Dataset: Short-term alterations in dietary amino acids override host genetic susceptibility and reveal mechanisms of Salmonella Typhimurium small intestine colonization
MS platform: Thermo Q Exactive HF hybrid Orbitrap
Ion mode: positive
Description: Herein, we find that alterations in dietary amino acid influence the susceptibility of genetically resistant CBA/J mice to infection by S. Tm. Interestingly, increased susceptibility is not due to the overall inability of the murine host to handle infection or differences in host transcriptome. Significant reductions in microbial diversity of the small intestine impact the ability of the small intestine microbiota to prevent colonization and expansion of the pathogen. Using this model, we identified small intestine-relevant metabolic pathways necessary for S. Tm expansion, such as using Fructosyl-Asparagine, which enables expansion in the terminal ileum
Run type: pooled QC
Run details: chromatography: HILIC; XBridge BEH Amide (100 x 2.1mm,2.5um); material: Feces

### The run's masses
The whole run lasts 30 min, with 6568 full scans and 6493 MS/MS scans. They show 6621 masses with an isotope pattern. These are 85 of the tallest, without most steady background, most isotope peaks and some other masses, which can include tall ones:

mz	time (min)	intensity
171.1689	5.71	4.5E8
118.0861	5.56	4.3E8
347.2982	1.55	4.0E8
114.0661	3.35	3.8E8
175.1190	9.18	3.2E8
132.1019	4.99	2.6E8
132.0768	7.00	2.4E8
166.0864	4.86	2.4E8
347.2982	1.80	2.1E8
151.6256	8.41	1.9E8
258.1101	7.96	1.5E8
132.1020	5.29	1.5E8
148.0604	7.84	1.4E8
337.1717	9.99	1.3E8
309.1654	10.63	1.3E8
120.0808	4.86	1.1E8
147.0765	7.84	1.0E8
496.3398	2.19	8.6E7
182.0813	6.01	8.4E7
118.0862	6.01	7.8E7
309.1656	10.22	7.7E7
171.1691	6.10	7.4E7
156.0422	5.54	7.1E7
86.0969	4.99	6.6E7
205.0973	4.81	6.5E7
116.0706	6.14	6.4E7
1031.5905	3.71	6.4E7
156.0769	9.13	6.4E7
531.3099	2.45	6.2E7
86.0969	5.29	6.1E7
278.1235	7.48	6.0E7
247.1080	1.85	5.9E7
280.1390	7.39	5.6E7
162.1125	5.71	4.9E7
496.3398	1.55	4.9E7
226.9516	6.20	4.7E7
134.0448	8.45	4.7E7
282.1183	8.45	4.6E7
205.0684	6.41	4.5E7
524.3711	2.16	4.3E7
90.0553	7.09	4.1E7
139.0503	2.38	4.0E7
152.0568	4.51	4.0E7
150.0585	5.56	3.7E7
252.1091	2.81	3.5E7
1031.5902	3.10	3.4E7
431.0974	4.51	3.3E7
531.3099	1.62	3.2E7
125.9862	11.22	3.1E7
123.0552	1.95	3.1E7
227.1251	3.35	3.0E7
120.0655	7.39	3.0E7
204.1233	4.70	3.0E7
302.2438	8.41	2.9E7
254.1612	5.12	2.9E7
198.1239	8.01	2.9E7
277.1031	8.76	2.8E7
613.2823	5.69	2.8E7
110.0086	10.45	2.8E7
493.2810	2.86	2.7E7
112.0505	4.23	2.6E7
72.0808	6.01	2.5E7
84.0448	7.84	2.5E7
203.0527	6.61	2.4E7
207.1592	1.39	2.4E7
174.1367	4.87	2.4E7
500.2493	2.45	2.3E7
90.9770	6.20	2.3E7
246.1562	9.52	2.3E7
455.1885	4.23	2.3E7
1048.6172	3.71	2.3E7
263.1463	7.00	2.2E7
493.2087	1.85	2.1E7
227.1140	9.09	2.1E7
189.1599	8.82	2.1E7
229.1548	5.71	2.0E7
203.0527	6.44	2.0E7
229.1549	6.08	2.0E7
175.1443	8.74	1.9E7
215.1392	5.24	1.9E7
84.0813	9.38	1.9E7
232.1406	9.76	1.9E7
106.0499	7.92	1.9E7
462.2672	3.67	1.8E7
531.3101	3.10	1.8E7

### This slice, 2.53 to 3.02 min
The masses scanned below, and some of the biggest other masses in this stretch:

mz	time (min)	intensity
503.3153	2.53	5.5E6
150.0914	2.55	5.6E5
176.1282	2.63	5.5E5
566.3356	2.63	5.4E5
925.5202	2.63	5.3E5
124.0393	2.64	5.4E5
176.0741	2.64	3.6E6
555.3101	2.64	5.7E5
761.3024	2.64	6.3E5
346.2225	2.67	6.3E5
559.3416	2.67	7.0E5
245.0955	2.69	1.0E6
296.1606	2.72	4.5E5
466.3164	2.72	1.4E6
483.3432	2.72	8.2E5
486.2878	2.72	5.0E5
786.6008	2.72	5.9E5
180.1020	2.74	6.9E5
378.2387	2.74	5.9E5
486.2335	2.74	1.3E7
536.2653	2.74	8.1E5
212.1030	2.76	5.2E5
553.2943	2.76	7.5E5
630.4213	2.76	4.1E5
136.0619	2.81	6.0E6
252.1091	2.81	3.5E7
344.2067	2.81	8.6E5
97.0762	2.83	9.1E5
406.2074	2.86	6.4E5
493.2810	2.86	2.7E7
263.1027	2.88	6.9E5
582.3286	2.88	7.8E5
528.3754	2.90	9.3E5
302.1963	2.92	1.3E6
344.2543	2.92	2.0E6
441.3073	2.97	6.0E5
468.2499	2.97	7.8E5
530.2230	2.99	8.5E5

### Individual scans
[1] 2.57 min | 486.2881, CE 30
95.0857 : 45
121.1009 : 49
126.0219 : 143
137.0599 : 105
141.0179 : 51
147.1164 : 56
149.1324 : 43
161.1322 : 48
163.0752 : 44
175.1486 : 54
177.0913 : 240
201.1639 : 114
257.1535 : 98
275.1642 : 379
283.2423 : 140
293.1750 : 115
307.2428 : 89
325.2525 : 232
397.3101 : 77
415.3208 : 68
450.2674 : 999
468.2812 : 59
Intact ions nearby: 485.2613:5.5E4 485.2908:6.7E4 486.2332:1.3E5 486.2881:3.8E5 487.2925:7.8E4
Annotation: [M+H]+ of C25H43NO6S; probably CC(CC(=O)NCCS(=O)(=O)O)C1CCC2C3C(O)CC4CC(O)CCC4(C)C3CCC12C or a near isomer. Estimated probability 0.77. Likely class: Steroids and steroid derivatives.
Possible structures for C25H43NO6S [M+H]+ (probability):
- CC(CC(=O)NCCS(=O)(=O)O)C1CCC2C3C(O)CC4CC(O)CCC4(C)C3CCC12C (8%)
- CC(CC(=O)NCCS(=O)(=O)O)C1CCC2C1C(C)CC1C2C(O)CC2CC(O)CCC21C (6%)
- none of these (86%)
Peak assignments:
- 450.2674: C25H40NO4S+
- 325.2525: C23H33O+
- 307.2428: C23H31+
- 293.1750: C17H25O4+
- 283.2423: C21H31+
- 275.1642: C17H23O3+
- 257.1535: C17H21O2+
- 201.1639: C15H21+
- 177.0913: C11H13O2+
- 175.1486: C13H19+
- 163.0752: C10H11O2+
- 161.1322: C12H17+
- 149.1324: C11H17+
- 147.1164: C11H15+
- 141.0179: C6H5O4+
- 137.0599: C8H9O2+
- 126.0219: C2H8NO3S+
- 121.1009: C9H13+
- 95.0857: C7H11+

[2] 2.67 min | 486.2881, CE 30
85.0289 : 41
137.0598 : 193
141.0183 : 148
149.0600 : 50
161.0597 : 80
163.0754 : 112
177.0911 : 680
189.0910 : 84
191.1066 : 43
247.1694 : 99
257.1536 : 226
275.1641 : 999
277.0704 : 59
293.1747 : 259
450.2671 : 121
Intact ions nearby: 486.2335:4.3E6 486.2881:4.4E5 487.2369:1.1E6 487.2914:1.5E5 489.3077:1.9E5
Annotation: [M+H]+ of C25H43NO6S; probably CC(CC(=O)NCCS(=O)(=O)O)C1CCC2C3C(O)CC4CC(O)CCC4(C)C3CCC12C or a near isomer. Estimated probability 0.72. Likely class: Steroids and steroid derivatives. A better scan would help confirm this. The spectrum may be mixed.
Possible structures for C25H43NO6S [M+H]+ (probability):
- CC(CC(=O)NCCS(=O)(=O)O)C1CCC2C3C(O)CC4CC(O)CCC4(C)C3CCC12C (6%)
- CC(CC(=O)NCCS(=O)(=O)O)C1CCC2C1C(C)CC1C2C(O)CC2CC(O)CCC21C (5%)
- none of these (89%)
Peak assignments:
- 450.2671: C25H40NO4S+
- 293.1747: C17H25O4+
- 275.1641: C17H23O3+
- 257.1536: C17H21O2+
- 247.1694: C16H23O2+
- 191.1066: C12H15O2+
- 189.0910: C12H13O2+
- 177.0911: C11H13O2+
- 163.0754: C10H11O2+
- 161.0597: C10H9O2+
- 149.0600: C9H9O2+
- 141.0183: C6H5O4+
- 137.0598: C8H9O2+
- 85.0289: C4H5O2+

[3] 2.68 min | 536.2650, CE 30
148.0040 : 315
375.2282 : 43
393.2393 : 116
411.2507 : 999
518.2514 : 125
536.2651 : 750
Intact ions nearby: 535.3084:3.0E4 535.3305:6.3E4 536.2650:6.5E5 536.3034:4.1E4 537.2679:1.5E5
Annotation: [M+Na]+ of C26H43NO7S; probably CC(CCC(=O)NCCS(=O)(=O)O)C1CCC2C3C(O)CC4CC(=O)CCC4(C)C3CC(O)C12C or a near isomer. Estimated probability 0.79. Likely class: Steroids and steroid derivatives.
Possible structures for C26H43NO7S [M+Na]+ (probability):
- CC(CCC(=O)NCCS(=O)(=O)O)C1CCC2C3C(O)CC4CC(=O)CCC4(C)C3CC(O)C12C (29%)
- none of these (71%)
Peak assignments:
- 536.2651: precursor
- 411.2507: C24H36NaO4+

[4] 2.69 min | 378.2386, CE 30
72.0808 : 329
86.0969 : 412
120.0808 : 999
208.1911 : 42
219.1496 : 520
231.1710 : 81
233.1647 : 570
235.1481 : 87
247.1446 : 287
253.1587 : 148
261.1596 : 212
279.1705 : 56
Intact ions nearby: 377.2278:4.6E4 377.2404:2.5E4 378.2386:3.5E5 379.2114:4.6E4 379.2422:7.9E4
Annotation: Best ion formula, uncertain: C20H32N3O4+. This spectrum alone may not be enough to confirm it. Estimated probability 0.73.
Possible structures for C20H31N3O4 [M+H]+ (probability):
- Val-Leu-Phe, CC(C)CC(NC(=O)C(N)C(C)C)C(=O)NC(Cc1ccccc1)C(=O)O (12%)
- Val-Ile-Phe, CCC(C)C(NC(=O)C(N)C(C)C)C(=O)NC(Cc1ccccc1)C(=O)O (5%)
- none of these (83%)
Peak assignments:
- 279.1705: C15H23N2O3+
- 261.1596: C15H21N2O2+
- 253.1587: C18H21O+
- 247.1446: C14H19N2O2+
- 235.1481: C18H19+
- 233.1647: C14H21N2O+
- 231.1710: C11H23N2O3+
- 219.1496: C13H19N2O+
- 120.0808: C8H10N+
- 86.0969: C5H12N+
- 72.0808: C4H10N+

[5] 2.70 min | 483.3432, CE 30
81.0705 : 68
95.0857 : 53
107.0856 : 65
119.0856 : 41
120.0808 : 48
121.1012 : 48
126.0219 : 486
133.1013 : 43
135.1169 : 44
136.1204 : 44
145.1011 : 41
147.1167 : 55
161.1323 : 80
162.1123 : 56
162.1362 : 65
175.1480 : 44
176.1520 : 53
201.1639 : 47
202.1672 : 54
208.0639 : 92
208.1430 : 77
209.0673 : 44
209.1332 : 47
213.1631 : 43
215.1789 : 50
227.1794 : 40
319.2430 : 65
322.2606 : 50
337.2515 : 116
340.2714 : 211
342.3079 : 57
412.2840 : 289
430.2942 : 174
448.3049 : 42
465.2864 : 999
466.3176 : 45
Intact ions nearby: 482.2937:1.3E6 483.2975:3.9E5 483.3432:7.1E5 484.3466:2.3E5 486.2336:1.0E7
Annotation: Ion formula C26H47N2O6+; adduct and structure open. This ion alone may not settle the call.

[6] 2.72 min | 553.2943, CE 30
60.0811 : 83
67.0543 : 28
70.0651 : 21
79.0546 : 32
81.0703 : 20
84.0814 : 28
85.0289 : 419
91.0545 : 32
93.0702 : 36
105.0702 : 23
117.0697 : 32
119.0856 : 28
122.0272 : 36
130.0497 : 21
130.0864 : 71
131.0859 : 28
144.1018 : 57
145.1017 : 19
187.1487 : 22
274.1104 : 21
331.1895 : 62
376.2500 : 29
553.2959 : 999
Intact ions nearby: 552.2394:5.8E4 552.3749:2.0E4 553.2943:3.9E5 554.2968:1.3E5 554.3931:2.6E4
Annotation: Small ions: 144.1018 C7H14NO2+, 131.0859 C10H11+, 130.0864 C6H12NO2+, 130.0497 C5H8NO3+, 119.0856 C9H11+, 117.0697 C9H9+, 105.0702 C8H9+, 93.0702 C7H9+, 91.0545 C7H7+, 85.0289 C4H5O2+, 79.0546 C6H7+, 70.0651 C4H8N+, 67.0543 C5H7+, 60.0811 C3H10N+. Often a marker: 85.0289 (the acylcarnitine marker); isomers are possible.

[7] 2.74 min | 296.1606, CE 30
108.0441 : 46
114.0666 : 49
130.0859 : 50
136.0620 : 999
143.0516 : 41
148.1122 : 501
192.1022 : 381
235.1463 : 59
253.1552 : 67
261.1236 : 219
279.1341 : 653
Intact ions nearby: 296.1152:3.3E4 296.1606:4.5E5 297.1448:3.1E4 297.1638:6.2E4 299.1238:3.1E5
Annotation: Precursor loses NH3 to 279.1341, H2O + NH3 to 261.1236. Small ions: 148.1122 C10H14N+, 136.0620 C5H6N5+. Often a marker: 136.0620 (protonated adenine); isomers are possible.

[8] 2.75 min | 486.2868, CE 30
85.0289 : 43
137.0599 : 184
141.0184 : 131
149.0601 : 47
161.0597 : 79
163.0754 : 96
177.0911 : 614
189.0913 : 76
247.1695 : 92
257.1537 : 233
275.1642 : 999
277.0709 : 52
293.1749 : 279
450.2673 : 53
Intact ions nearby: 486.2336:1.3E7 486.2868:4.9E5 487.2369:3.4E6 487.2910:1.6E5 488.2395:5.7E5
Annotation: Best ion formula, uncertain: C25H44NO6S+. A better scan would help confirm this. Estimated probability 0.79. The spectrum may be mixed.
Peak assignments:
- 450.2673: C25H40NO4S+
- 293.1749: C17H25O4+
- 275.1642: C17H23O3+
- 257.1537: C17H21O2+
- 247.1695: C16H23O2+
- 189.0913: C12H13O2+
- 177.0911: C11H13O2+
- 163.0754: C10H11O2+
- 161.0597: C10H9O2+
- 149.0601: C9H9O2+
- 141.0184: C6H5O4+
- 137.0599: C8H9O2+
- 85.0289: C4H5O2+

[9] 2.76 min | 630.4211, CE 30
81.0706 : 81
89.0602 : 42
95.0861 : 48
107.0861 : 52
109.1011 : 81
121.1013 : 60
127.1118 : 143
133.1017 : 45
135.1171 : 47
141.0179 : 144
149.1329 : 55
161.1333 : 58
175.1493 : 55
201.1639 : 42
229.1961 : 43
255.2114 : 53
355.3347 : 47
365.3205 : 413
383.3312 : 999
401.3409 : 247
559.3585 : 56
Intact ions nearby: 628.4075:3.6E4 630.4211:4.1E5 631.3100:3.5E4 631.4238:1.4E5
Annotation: Likely formula C33H56O10 ([M+NH4]+, ion C33H60NO10+). Much of the strong signal is not assigned to this ion.

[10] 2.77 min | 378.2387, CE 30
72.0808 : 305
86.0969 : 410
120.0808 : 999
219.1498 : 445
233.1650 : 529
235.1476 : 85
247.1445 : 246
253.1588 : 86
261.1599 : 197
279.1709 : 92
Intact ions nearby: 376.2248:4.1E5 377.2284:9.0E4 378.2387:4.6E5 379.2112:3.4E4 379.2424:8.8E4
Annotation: Best ion formula, uncertain: C20H32N3O4+. This spectrum alone may not be enough to confirm it. Estimated probability 0.80.
Possible structures for C20H31N3O4 [M+H]+ (probability):
- Val-Leu-Phe, CC(C)CC(NC(=O)C(N)C(C)C)C(=O)NC(Cc1ccccc1)C(=O)O (13%)
- Val-Ile-Phe, CCC(C)C(NC(=O)C(N)C(C)C)C(=O)NC(Cc1ccccc1)C(=O)O (6%)
- none of these (81%)
Peak assignments:
- 279.1709: C15H23N2O3+
- 261.1599: C15H21N2O2+
- 253.1588: C18H21O+
- 247.1445: C14H19N2O2+
- 235.1476: C18H19+
- 233.1650: C14H21N2O+
- 219.1498: C13H19N2O+
- 120.0808: C8H10N+
- 86.0969: C5H12N+
- 72.0808: C4H10N+

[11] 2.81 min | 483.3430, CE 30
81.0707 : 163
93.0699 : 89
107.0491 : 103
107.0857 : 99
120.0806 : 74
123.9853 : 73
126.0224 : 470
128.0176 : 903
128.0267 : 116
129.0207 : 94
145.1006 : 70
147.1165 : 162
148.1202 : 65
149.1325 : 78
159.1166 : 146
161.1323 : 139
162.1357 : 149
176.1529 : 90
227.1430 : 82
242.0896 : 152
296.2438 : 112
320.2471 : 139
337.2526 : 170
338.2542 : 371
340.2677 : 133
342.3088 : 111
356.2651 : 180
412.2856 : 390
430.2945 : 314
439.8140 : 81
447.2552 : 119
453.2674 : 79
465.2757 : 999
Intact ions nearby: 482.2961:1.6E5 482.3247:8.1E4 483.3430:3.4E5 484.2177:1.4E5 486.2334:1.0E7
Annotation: Ion formula C26H47N2O6+; adduct and structure open. This ion alone may not settle the call. Estimated probability 0.98.
Peak assignments:
- 430.2945: C26H40NO4+
- 412.2856: C26H38NO3+
- 338.2542: C16H36NO6+
- 337.2526: C24H33O+
- 320.2471: C19H32N2O2+•
- 242.0896: C10H14N2O5+•
- 227.1430: C16H19O+
- 161.1323: C12H17+
- 159.1166: C12H15+
- 149.1325: C11H17+
- 147.1165: C11H15+
- 145.1006: C11H13+
- 120.0806: C8H10N+
- 107.0857: C8H11+
- 107.0491: C7H7O+
- 93.0699: C7H9+
- 81.0707: C6H9+

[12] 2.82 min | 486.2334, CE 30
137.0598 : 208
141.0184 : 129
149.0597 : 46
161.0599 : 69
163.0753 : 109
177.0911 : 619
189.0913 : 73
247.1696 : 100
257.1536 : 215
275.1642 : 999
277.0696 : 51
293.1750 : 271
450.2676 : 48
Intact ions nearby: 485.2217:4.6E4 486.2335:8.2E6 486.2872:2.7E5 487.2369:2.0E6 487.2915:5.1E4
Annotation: Likely formula C23H32O10 ([M+NH4]+, ion C23H36NO10+). Estimated probability 0.97.
Peak assignments:
- 293.1750: C17H25O4+
- 275.1642: C17H23O3+
- 257.1536: C17H21O2+
- 247.1696: C16H23O2+
- 189.0913: C12H13O2+
- 177.0911: C11H13O2+
- 163.0753: C10H11O2+
- 161.0599: C10H9O2+
- 149.0597: C9H9O2+
- 141.0184: C6H5O4+
- 137.0598: C8H9O2+

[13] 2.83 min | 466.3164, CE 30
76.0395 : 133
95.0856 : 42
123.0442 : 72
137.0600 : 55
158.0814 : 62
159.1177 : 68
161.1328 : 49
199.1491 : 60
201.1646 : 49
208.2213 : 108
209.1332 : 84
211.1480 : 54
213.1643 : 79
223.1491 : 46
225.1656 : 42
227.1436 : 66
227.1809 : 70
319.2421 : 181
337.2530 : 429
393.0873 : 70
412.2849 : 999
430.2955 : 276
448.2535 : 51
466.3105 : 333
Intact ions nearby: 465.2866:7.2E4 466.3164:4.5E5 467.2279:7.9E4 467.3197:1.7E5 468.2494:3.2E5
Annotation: Tentative: glycocholic acid (C26H43NO6, [M+H]+), C(=O)(O)CN=C(O)CCC(C)C1CCC2C3C(O)CC4CC(O)CCC4(C)C3CC(O)C12C, or a close isomer. (Steroids and steroid derivatives).
Peak assignments:
- 430.2955: C26H40NO4+
- 412.2849: C26H38NO3+
- 337.2530: C24H33O+
- 319.2421: C24H31+
- 227.1436: C16H19O+
- 213.1643: C16H21+
- 209.1332: C16H17+
- 199.1491: C15H19+
- 159.1177: C12H15+
- 158.0814: C7H12NO3+
- 76.0395: C2H6NO2+

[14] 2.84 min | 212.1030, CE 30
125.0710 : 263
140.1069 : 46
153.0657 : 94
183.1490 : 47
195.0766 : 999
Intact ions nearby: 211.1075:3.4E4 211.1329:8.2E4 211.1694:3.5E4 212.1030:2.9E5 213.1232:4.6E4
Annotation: Likely formula C9H13N3O3 ([M+H]+, ion C9H14N3O3+). Estimated probability 0.93. Likely class: Carboxylic acids and derivatives.
Possible structures for C9H13N3O3 [M+H]+ (probability):
- NC(=O)CC1NC(=O)C2CCCN2C1=O (in silico) (21%)
- none of these (79%)
Peak assignments:
- 195.0766: C9H11N2O3+
- 153.0657: C7H9N2O2+
- 140.1069: C8H14NO+
- 125.0710: C6H9N2O+

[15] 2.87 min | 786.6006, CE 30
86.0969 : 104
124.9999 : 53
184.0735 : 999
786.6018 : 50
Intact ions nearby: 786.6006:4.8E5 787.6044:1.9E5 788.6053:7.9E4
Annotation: [M+H]+ of PC 36:2, C44H84NO8P (rule-based lipid annotation).
Peak assignments:
- 786.6018: precursor
- 184.0735: C5H15NO4P+
- 124.9999: C2H6O4P+
- 86.0969: C5H12N+

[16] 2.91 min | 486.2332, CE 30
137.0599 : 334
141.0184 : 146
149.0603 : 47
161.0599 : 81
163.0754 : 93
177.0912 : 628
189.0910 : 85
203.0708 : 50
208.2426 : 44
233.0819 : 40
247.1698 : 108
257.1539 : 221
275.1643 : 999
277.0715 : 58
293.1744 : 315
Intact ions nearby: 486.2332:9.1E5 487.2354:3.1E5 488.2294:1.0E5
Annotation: Likely formula C23H32O10 ([M+NH4]+, ion C23H36NO10+). Estimated probability 0.97.
Peak assignments:
- 293.1744: C17H25O4+
- 275.1643: C17H23O3+
- 257.1539: C17H21O2+
- 247.1698: C16H23O2+
- 233.0819: C13H13O4+
- 203.0708: C12H11O3+
- 189.0910: C12H13O2+
- 177.0912: C11H13O2+
- 163.0754: C10H11O2+
- 161.0599: C10H9O2+
- 149.0603: C9H9O2+
- 141.0184: C6H5O4+
- 137.0599: C8H9O2+

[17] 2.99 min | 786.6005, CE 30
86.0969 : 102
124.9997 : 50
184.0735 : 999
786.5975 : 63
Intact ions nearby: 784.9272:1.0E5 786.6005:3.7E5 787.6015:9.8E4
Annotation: Fragments are those of a phosphatidylcholine. Mass fits PC 36:2, C44H84NO8P, as [M+H]+. Sum composition; the individual chains are not resolved.
Peak assignments:
- 786.5975: precursor
- 184.0735: C5H15NO4P+
- 124.9997: C2H6O4P+
- 86.0969: C5H12N+

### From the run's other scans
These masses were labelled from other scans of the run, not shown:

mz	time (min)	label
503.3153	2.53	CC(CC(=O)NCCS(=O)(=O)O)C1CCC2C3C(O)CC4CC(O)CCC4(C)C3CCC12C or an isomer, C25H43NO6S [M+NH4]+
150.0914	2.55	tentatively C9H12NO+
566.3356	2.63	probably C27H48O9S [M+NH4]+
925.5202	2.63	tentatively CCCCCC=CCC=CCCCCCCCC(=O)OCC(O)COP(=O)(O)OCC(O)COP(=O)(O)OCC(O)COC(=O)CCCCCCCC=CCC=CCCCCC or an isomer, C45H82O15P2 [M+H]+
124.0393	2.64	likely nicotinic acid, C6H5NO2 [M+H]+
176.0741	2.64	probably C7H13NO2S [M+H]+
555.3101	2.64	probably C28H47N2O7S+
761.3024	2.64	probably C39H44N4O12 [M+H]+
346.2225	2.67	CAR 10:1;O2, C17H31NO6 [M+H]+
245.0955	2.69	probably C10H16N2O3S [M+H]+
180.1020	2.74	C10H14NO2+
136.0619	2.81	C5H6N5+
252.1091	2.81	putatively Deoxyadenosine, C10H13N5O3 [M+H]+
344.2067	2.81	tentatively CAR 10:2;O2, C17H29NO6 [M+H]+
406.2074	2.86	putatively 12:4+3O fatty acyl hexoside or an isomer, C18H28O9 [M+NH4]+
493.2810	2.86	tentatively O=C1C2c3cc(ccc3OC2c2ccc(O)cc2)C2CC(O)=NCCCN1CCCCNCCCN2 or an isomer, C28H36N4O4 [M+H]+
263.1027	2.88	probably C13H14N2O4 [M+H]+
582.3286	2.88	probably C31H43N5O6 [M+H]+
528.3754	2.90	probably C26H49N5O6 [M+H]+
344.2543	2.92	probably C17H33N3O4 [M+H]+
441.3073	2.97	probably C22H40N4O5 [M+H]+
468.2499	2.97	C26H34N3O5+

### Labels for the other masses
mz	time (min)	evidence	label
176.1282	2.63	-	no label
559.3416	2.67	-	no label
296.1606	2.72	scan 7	no label
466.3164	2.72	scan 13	tentatively glycocholic acid or an isomer, C26H43NO6 [M+H]+
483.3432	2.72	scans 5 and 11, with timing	probably [M+NH4]+ of the molecule that gives 466.3164 (tentatively glycocholic acid or an isomer)
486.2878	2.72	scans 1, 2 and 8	likely CC(CC(=O)NCCS(=O)(=O)O)C1CCC2C3C(O)CC4CC(O)CCC4(C)C3CCC12C or an isomer, C25H43NO6S [M+H]+
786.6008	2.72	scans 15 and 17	PC 36:2, C44H84NO8P [M+H]+
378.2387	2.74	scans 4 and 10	tentatively C20H32N3O4+
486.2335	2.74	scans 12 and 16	probably C23H32O10 [M+NH4]+
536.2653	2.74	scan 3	likely CC(CCC(=O)NCCS(=O)(=O)O)C1CCC2C3C(O)CC4CC(=O)CCC4(C)C3CC(O)C12C or an isomer, C26H43NO7S [M+Na]+
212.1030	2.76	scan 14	probably C9H13N3O3 [M+H]+
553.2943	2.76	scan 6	no label
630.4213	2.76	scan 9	probably C33H56O10 [M+NH4]+ (the spectrum may be mixed)
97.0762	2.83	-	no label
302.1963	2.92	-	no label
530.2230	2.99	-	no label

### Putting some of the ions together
- At 2.72 min, 2 masses probably come from one molecule, tentatively glycocholic acid or an isomer (C26H43NO6): 466.3164 [M+H]+ and 483.3432 [M+NH4]+.